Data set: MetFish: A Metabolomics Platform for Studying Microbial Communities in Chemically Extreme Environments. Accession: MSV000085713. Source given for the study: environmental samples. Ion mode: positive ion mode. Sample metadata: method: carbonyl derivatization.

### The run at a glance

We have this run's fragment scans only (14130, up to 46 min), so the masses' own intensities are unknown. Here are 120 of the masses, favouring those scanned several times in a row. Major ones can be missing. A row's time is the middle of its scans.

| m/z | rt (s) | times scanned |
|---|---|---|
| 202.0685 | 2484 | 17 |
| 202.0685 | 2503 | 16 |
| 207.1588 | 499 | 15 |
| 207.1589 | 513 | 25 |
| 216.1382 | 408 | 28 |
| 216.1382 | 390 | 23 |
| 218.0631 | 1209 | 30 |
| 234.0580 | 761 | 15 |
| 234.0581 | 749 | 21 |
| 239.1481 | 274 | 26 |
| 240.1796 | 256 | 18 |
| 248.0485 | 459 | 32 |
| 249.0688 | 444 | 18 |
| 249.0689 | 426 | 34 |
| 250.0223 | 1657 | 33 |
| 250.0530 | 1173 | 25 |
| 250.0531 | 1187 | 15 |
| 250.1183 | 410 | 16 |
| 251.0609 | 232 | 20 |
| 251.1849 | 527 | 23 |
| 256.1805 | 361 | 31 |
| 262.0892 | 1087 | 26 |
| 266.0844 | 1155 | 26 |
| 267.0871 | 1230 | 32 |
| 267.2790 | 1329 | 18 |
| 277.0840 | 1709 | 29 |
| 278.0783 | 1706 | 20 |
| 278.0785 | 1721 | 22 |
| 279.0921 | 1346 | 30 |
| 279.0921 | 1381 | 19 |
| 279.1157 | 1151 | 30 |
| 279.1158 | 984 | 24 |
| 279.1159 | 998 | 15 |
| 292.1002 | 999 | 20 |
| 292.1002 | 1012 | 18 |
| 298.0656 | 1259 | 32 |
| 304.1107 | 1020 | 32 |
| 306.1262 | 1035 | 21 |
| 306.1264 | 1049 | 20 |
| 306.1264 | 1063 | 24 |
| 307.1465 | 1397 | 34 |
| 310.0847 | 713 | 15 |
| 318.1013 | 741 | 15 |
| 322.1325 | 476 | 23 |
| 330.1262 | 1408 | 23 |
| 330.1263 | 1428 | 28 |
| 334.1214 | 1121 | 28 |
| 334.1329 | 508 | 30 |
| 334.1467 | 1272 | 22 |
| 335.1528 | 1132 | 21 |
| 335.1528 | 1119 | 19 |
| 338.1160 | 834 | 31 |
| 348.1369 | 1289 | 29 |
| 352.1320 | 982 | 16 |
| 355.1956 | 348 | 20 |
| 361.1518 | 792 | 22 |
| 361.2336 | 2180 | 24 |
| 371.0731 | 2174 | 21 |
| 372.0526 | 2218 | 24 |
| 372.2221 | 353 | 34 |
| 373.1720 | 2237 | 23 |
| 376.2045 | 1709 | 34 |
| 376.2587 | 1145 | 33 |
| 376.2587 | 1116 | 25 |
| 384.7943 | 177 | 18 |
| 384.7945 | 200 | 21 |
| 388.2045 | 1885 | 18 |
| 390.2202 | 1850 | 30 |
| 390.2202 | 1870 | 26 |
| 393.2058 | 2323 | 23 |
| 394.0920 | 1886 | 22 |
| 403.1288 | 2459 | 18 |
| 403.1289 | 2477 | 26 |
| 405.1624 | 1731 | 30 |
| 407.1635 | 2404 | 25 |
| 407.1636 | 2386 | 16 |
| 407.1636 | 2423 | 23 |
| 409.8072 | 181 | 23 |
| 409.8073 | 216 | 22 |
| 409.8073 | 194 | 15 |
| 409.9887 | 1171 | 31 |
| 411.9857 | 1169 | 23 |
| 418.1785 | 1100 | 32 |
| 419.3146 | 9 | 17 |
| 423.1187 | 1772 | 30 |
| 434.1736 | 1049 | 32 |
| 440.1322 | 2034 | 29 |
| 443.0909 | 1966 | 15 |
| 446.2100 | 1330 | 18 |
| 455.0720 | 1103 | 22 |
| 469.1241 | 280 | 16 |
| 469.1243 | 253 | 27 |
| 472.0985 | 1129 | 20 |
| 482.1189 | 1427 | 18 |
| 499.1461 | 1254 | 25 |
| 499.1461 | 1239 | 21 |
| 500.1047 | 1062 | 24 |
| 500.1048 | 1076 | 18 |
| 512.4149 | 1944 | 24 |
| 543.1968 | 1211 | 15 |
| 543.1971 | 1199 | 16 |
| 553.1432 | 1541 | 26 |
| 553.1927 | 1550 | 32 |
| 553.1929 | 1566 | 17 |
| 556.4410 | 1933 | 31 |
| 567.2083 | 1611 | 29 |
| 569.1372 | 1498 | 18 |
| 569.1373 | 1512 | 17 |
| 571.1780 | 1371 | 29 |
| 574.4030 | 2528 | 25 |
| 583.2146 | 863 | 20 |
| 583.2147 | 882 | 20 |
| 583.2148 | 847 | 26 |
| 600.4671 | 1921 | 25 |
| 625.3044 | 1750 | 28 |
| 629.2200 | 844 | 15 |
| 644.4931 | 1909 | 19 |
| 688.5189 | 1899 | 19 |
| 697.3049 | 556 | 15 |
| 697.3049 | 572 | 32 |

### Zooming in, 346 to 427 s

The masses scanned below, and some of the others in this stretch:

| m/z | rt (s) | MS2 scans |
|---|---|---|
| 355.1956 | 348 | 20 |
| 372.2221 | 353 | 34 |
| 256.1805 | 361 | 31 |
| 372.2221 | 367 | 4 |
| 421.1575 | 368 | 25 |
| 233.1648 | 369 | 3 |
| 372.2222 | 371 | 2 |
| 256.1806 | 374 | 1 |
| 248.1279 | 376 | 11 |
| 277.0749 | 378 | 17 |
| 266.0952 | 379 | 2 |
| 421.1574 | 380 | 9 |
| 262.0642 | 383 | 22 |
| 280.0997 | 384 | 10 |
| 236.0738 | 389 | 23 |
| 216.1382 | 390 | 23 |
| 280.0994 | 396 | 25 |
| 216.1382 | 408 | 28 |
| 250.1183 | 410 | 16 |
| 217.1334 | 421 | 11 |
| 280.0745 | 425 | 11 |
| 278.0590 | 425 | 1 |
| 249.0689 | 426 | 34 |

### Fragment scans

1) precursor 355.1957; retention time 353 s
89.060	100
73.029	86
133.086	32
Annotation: C15H31O9+; most likely C15H30O9 as [M+H]+. No structure assigned. (p = 0.98).
Chance of each structure for C15H30O9 [M+H]+: O=COCCOCCOCCOCCOCCOCCOCCO (in silico): 0.22; other: 0.78
Peak formulas, by exact mass: 73.029 C3H5O2+; 89.060 C4H9O2+; 133.086 C6H13O3+

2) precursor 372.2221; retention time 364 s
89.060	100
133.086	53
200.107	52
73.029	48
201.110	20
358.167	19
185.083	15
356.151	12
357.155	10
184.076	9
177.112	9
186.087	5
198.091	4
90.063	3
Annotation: Ion formula probably C15H34NO9+. (p = 0.76).
Peak formulas, by exact mass: 73.029 C3H5O2+; 89.060 C4H9O2+; 133.086 C6H13O3+; 177.112 C8H17O4+; 184.076 C12H10NO+; 200.107 C13H14NO+

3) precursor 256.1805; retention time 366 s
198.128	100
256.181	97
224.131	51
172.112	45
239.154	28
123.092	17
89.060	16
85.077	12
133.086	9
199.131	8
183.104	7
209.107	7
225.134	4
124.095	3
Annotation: C16H22N3+; most likely C16H21N3 as [M+H]+. No structure assigned. (p = 0.87).
Peak formulas, by exact mass: 85.077 C4H9N2+; 123.092 C7H11N2+; 172.112 C12H14N+ (C4H8N2 lost); 198.128 C14H16N+ (C2H6N2 lost); 239.154 C16H19N2+ (NH3 lost); 256.181 precursor

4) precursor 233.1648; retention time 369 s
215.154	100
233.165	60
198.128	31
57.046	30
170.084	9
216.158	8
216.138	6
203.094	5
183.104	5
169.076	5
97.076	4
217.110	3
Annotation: C14H21N2O+; most likely C14H20N2O as [M+H]+. No structure assigned. (p = 0.75).
Peak formulas, by exact mass: 57.046 C2H5N2+; 97.076 C5H9N2+; 198.128 C14H16N+ (H2O + NH3 lost); 215.154 C14H19N2+ (H2O lost); 216.138 C14H18NO+ (NH3 lost); 233.165 precursor

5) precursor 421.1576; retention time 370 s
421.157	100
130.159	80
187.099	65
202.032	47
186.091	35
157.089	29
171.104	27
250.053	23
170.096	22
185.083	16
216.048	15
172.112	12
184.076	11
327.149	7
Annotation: C24H25N2O3S+; most likely C24H24N2O3S as [M+H]+. No structure assigned. (p = 0.80). Class: Naphthalenes.
Peak formulas, by exact mass: 170.096 C12H12N+; 172.112 C12H14N+; 184.076 C12H10NO+; 186.091 C12H12NO+; 202.032 C11H8NOS+; 216.048 C12H10NOS+; 327.149 C22H19N2O+ (C2H6O2S lost); 421.157 precursor

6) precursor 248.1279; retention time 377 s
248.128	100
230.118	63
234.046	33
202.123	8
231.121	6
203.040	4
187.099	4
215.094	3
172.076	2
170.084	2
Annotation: Ion formula probably C14H18NO3+. (p = 0.77).
Peak formulas, by exact mass: 202.123 C13H16NO+ (CH2O2 lost); 230.118 C14H16NO2+ (H2O lost); 248.128 precursor

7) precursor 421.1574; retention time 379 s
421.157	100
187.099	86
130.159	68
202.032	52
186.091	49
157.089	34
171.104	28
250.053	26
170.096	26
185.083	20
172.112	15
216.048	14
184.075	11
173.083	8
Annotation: C24H25N2O3S+; most likely C24H24N2O3S as [M+H]+. No structure assigned. (p = 0.79). Class: Naphthalenes.
Peak formulas, by exact mass: 170.096 C12H12N+; 172.112 C12H14N+; 184.075 C12H10NO+; 186.091 C12H12NO+; 202.032 C11H8NOS+; 216.048 C12H10NOS+; 421.157 precursor

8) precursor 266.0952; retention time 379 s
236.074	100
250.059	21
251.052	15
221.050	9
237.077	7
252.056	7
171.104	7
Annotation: Ion formula probably C12H16N3O2S+.

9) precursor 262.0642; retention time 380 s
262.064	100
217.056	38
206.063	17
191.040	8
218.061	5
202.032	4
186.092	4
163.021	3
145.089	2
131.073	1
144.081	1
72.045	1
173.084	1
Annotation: Tentative formulas, best first: C12H12N3O2S+, score 0.78. Top candidate: [M+H]+ of C12H11N3O2S. Assuming C12H12N3O2S+: peaks explained: 206.063 C11H12NOS+, 202.032 C11H8NOS+, 186.092 C12H12NO+, 163.021 C9H7OS+.

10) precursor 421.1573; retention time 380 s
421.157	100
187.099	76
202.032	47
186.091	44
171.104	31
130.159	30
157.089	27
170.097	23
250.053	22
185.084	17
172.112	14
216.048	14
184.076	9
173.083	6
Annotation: C24H25N2O3S+; most likely C24H24N2O3S as [M+H]+. No structure assigned. (p = 0.88).
Peak formulas, by exact mass: 170.097 C12H12N+; 172.112 C12H14N+; 184.076 C12H10NO+; 186.091 C12H12NO+; 202.032 C11H8NOS+; 216.048 C12H10NOS+; 421.157 precursor

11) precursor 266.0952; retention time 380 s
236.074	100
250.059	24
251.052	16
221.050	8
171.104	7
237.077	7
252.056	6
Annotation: Ion formula probably C12H16N3O2S+.

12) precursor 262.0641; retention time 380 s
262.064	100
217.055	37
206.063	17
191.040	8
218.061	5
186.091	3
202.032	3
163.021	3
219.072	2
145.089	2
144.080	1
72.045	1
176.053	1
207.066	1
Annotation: Tentative formulas, best first: C12H12N3O2S+, score 0.87. Top candidate: [M+H]+ of C12H11N3O2S. Assuming C12H12N3O2S+: assigned product ions: 206.063 C11H12NOS+, 202.032 C11H8NOS+, 186.091 C12H12NO+, 163.021 C9H7OS+.

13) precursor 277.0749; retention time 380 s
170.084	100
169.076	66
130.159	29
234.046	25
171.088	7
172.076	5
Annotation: Tentative formulas, best first: C12H13N4O2S+, score 0.79; C14H14ClN2O2+, score 0.09. Top candidate: [M+H]+ of C12H12N4O2S. Assuming C12H13N4O2S+: assigned product ions: 172.076 C11H10NO+, 169.076 C11H9N2+.

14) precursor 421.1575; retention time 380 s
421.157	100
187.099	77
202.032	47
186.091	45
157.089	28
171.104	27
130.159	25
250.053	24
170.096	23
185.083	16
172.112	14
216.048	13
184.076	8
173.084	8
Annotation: C24H25N2O3S+; most likely C24H24N2O3S as [M+H]+. No structure assigned. (p = 0.88).
Peak formulas, by exact mass: 170.096 C12H12N+; 172.112 C12H14N+; 184.076 C12H10NO+; 186.091 C12H12NO+; 202.032 C11H8NOS+; 216.048 C12H10NOS+; 421.157 precursor

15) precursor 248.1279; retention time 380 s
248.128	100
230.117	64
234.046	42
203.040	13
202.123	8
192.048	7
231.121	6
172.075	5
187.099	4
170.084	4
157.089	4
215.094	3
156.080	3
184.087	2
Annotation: Ion formula probably C14H18NO3+. (p = 0.77).
Peak formulas, by exact mass: 156.080 C11H10N+ (C3H8O3 lost); 172.075 C11H10NO+ (C3H8O2 lost); 202.123 C13H16NO+ (CH2O2 lost); 230.117 C14H16NO2+ (H2O lost); 248.128 precursor

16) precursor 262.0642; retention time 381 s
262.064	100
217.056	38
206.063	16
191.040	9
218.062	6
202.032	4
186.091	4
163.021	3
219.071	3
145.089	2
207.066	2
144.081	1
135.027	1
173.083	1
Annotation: Tentative formulas, best first: C12H12N3O2S+, score 0.78. Top candidate: [M+H]+ of C12H11N3O2S. Assuming C12H12N3O2S+: assigned ions: 206.063 C11H12NOS+, 202.032 C11H8NOS+, 186.091 C12H12NO+, 163.021 C9H7OS+.

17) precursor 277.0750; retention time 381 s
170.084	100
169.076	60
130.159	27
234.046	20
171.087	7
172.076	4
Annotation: Tentative formulas, best first: C12H13N4O2S+, score 0.57. Top candidate: [M+H]+ of C12H12N4O2S. Assuming C12H13N4O2S+: fragments: 172.076 C11H10NO+, 169.076 C11H9N2+.

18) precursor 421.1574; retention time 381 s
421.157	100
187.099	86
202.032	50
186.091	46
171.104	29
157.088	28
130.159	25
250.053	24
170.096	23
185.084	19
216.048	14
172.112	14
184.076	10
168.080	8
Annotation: C24H25N2O3S+; most likely C24H24N2O3S as [M+H]+. No structure assigned. (p = 0.88).
Peak formulas, by exact mass: 168.080 C12H10N+; 170.096 C12H12N+; 172.112 C12H14N+; 184.076 C12H10NO+; 186.091 C12H12NO+; 202.032 C11H8NOS+; 216.048 C12H10NOS+; 421.157 precursor

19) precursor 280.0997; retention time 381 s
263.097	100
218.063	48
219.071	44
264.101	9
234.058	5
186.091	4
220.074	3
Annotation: C14H18NO3S+; most likely C14H17NO3S as [M+H]+. No structure assigned. (p = 0.87).
Peak formulas, by exact mass: 218.063 C12H12NOS+ (C2H6O2 lost); 234.058 C12H12NO2S+ (C2H6O lost)

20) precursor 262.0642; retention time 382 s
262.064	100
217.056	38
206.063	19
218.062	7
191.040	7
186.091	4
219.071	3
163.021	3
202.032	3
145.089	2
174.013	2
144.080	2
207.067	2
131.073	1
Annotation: Tentative formulas, best first: C12H12N3O2S+, score 0.84. Top candidate: [M+H]+ of C12H11N3O2S. Assuming C12H12N3O2S+: assigned ions: 206.063 C11H12NOS+, 202.032 C11H8NOS+, 186.091 C12H12NO+, 163.021 C9H7OS+, 144.080 C10H10N+.

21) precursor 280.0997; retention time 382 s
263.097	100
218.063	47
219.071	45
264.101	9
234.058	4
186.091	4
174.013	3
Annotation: C14H18NO3S+; most likely C14H17NO3S as [M+H]+. No structure assigned. (p = 0.87). Class: Naphthalenes.
Peak formulas, by exact mass: 218.063 C12H12NOS+ (C2H6O2 lost); 234.058 C12H12NO2S+ (C2H6O lost)

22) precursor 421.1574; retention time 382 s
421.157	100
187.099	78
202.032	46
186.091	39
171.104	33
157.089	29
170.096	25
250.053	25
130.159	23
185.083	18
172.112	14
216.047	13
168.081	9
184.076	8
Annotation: C24H25N2O3S+; most likely C24H24N2O3S as [M+H]+. No structure assigned. (p = 0.88).
Peak formulas, by exact mass: 168.081 C12H10N+; 170.096 C12H12N+; 172.112 C12H14N+; 184.076 C12H10NO+; 186.091 C12H12NO+; 202.032 C11H8NOS+; 421.157 precursor

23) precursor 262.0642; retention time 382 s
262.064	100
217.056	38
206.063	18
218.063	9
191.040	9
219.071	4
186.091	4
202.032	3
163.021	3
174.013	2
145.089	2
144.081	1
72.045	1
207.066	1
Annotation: Tentative formulas, best first: C12H12N3O2S+, score 0.86. Top candidate: [M+H]+ of C12H11N3O2S. Assuming C12H12N3O2S+: assigned product ions: 206.063 C11H12NOS+, 202.032 C11H8NOS+, 186.091 C12H12NO+, 163.021 C9H7OS+.

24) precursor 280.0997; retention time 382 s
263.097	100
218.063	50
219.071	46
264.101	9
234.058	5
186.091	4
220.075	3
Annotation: C14H18NO3S+; most likely C14H17NO3S as [M+H]+. No structure assigned. (p = 0.87). Class: Naphthalenes.
Peak formulas, by exact mass: 218.063 C12H12NOS+ (C2H6O2 lost); 234.058 C12H12NO2S+ (C2H6O lost)

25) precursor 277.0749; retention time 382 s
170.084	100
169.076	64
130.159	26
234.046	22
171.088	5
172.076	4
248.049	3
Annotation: Tentative formulas, best first: C12H13N4O2S+, score 0.76; C14H14ClN2O2+, score 0.11. Top candidate: [M+H]+ of C12H12N4O2S. Assuming C12H13N4O2S+: peaks explained: 172.076 C11H10NO+, 169.076 C11H9N2+.

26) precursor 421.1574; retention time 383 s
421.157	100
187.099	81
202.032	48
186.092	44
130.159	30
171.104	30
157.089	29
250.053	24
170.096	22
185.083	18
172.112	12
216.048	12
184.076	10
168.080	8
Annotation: C24H25N2O3S+; most likely C24H24N2O3S as [M+H]+. No structure assigned. (p = 0.78). Class: Naphthalenes.
Peak formulas, by exact mass: 168.080 C12H10N+; 170.096 C12H12N+; 172.112 C12H14N+; 184.076 C12H10NO+; 186.092 C12H12NO+; 202.032 C11H8NOS+; 421.157 precursor

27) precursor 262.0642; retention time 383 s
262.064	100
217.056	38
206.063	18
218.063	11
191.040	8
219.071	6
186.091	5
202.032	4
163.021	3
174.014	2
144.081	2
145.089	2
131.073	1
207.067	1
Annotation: Tentative formulas, best first: C12H12N3O2S+, score 0.79. Top candidate: [M+H]+ of C12H11N3O2S. Assuming C12H12N3O2S+: assigned ions: 206.063 C11H12NOS+, 202.032 C11H8NOS+, 186.091 C12H12NO+, 163.021 C9H7OS+, 144.081 C10H10N+.

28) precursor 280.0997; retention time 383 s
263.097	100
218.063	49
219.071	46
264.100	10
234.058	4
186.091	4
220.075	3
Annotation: C14H18NO3S+; most likely C14H17NO3S as [M+H]+. No structure assigned. (p = 0.87). Class: Naphthalenes.
Peak formulas, by exact mass: 218.063 C12H12NOS+ (C2H6O2 lost); 234.058 C12H12NO2S+ (C2H6O lost)

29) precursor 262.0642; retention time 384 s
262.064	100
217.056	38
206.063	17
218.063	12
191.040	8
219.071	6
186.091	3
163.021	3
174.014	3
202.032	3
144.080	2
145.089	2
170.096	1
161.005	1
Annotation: Ion formula probably C12H12N3O2S+. This ion alone may not settle the call.

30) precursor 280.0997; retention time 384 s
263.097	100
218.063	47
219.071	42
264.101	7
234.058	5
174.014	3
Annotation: C14H18NO3S+; most likely C14H17NO3S as [M+H]+. No structure assigned. (p = 0.87). Class: Naphthalenes.
Peak formulas, by exact mass: 218.063 C12H12NOS+ (C2H6O2 lost); 234.058 C12H12NO2S+ (C2H6O lost)

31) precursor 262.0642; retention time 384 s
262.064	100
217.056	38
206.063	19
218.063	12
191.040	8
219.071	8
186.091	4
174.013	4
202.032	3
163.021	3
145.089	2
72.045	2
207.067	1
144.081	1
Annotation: Ion formula probably C12H12N3O2S+. This ion alone may not settle the call.

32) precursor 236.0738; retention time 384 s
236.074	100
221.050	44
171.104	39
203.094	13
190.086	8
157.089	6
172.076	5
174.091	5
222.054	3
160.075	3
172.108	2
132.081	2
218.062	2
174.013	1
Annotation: Tentatively 5-(dimethylamino)naphthalene-1-sulfinic acid, CN(C)c1cccc2c(S(=O)O)cccc12 (C12H13NO2S, [M+H]+). (p = 0.54). Class: Naphthalenes.
Chance of each structure for C12H13NO2S [M+H]+: 5-(dimethylamino)naphthalene-1-sulfinic acid, CN(C)c1cccc2c(S(=O)O)cccc12: 0.54; other: 0.46
Peak formulas, by exact mass: 132.081 C9H10N+; 160.075 C10H10NO+ (C2H4OS lost); 172.076 C11H10NO+ (CH4OS lost); 190.086 C11H12NO2+ (CH2S lost); 218.062 C12H12NOS+ (H2O lost)

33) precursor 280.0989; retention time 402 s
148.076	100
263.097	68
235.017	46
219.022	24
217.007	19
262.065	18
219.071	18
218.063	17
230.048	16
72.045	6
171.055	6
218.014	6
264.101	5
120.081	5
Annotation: C14H18NO3S+; most likely C14H17NO3S as [M+H]+. No structure assigned. This scan alone may not settle the call. (p = 0.78).
Peak formulas, by exact mass: 72.045 C3H6NO+; 120.081 C8H10N+; 148.076 C9H10NO+; 218.063 C12H12NOS+ (C2H6O2 lost)

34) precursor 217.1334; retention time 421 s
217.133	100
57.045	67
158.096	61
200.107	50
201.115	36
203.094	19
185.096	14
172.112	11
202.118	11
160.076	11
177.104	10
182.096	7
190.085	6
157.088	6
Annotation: C13H17N2O+; most likely C13H16N2O as [M+H]+. No structure assigned. (p = 0.86).
Peak formulas, by exact mass: 57.045 C2H5N2+; 158.096 C11H12N+ (C2H5NO lost); 160.076 C10H10NO+ (C3H7N lost); 172.112 C12H14N+ (CH3NO lost); 177.104 C10H13N2O+ (C3H4 lost); 182.096 C13H12N+ (H2O + NH3 lost); 200.107 C13H14NO+ (NH3 lost); 217.133 precursor

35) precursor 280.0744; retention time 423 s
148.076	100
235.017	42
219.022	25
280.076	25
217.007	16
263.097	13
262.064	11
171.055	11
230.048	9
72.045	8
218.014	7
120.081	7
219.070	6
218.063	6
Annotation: C12H14N3O3S+; most likely C12H13N3O3S as [M+H]+. No structure assigned. (p = 0.96).
Peak formulas, by exact mass: 72.045 C3H6NO+; 120.081 C8H10N+; 148.076 C9H10NO+; 171.055 C10H7N2O+; 219.022 C10H7N2O2S+ (C2H7NO lost); 235.017 C10H7N2O3S+ (C2H7N lost); 262.064 C12H12N3O2S+ (H2O lost); 280.076 precursor

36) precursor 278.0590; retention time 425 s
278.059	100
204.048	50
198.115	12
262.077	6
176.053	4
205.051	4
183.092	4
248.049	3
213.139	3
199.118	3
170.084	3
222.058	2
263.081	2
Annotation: Tentative formulas, best first: C12H12N3O3S+, score 0.57. Top candidate: [M+H]+ of C12H11N3O3S. Assuming C12H12N3O3S+: peaks explained: 248.049 C11H10N3O2S+, 222.058 C11H12NO2S+, 204.048 C11H10NOS+, 183.092 C12H11N2+, 176.053 C10H10NS+.

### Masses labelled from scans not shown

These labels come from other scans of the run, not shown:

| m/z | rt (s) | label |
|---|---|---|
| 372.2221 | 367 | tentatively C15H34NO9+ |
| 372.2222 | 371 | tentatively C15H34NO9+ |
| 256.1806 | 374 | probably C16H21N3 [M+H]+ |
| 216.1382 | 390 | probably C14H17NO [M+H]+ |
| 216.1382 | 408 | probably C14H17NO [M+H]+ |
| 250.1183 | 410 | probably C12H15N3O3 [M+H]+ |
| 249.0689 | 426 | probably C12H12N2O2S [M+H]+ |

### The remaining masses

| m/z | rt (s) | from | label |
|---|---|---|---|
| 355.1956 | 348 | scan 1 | probably C15H30O9 [M+H]+ |
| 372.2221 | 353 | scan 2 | tentatively C15H34NO9+ |
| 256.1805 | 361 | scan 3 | probably C16H21N3 [M+H]+ |
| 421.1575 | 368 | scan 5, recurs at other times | probably C24H24N2O3S [M+H]+ (perhaps background, or a peak's tail) |
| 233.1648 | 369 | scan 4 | probably C14H20N2O [M+H]+ |
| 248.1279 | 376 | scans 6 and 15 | tentatively C14H18NO3+ |
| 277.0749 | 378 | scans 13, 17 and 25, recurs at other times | unassigned (perhaps background, or a peak's tail) |
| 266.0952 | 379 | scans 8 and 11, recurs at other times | tentatively C12H16N3O2S+ (perhaps background, or a peak's tail) |
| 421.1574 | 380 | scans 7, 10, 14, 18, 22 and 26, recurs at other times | probably C24H24N2O3S [M+H]+ (perhaps background, or a peak's tail) |
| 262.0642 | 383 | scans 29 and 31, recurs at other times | tentatively C12H12N3O2S+ (perhaps background, or a peak's tail) |
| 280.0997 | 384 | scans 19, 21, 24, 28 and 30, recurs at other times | probably C14H17NO3S [M+H]+ (perhaps background, or a peak's tail) |
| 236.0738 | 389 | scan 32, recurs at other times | tentatively 5-(dimethylamino)naphthalene-1-sulfinic acid, C12H13NO2S [M+H]+ (perhaps background, or a peak's tail) |
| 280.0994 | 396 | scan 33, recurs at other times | probably C14H17NO3S [M+H]+ (perhaps background, or a peak's tail) |
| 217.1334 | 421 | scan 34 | probably C13H16N2O [M+H]+ |
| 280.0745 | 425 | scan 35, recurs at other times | probably C12H13N3O3S [M+H]+ (perhaps background, or a peak's tail) |
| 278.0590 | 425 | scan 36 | unassigned |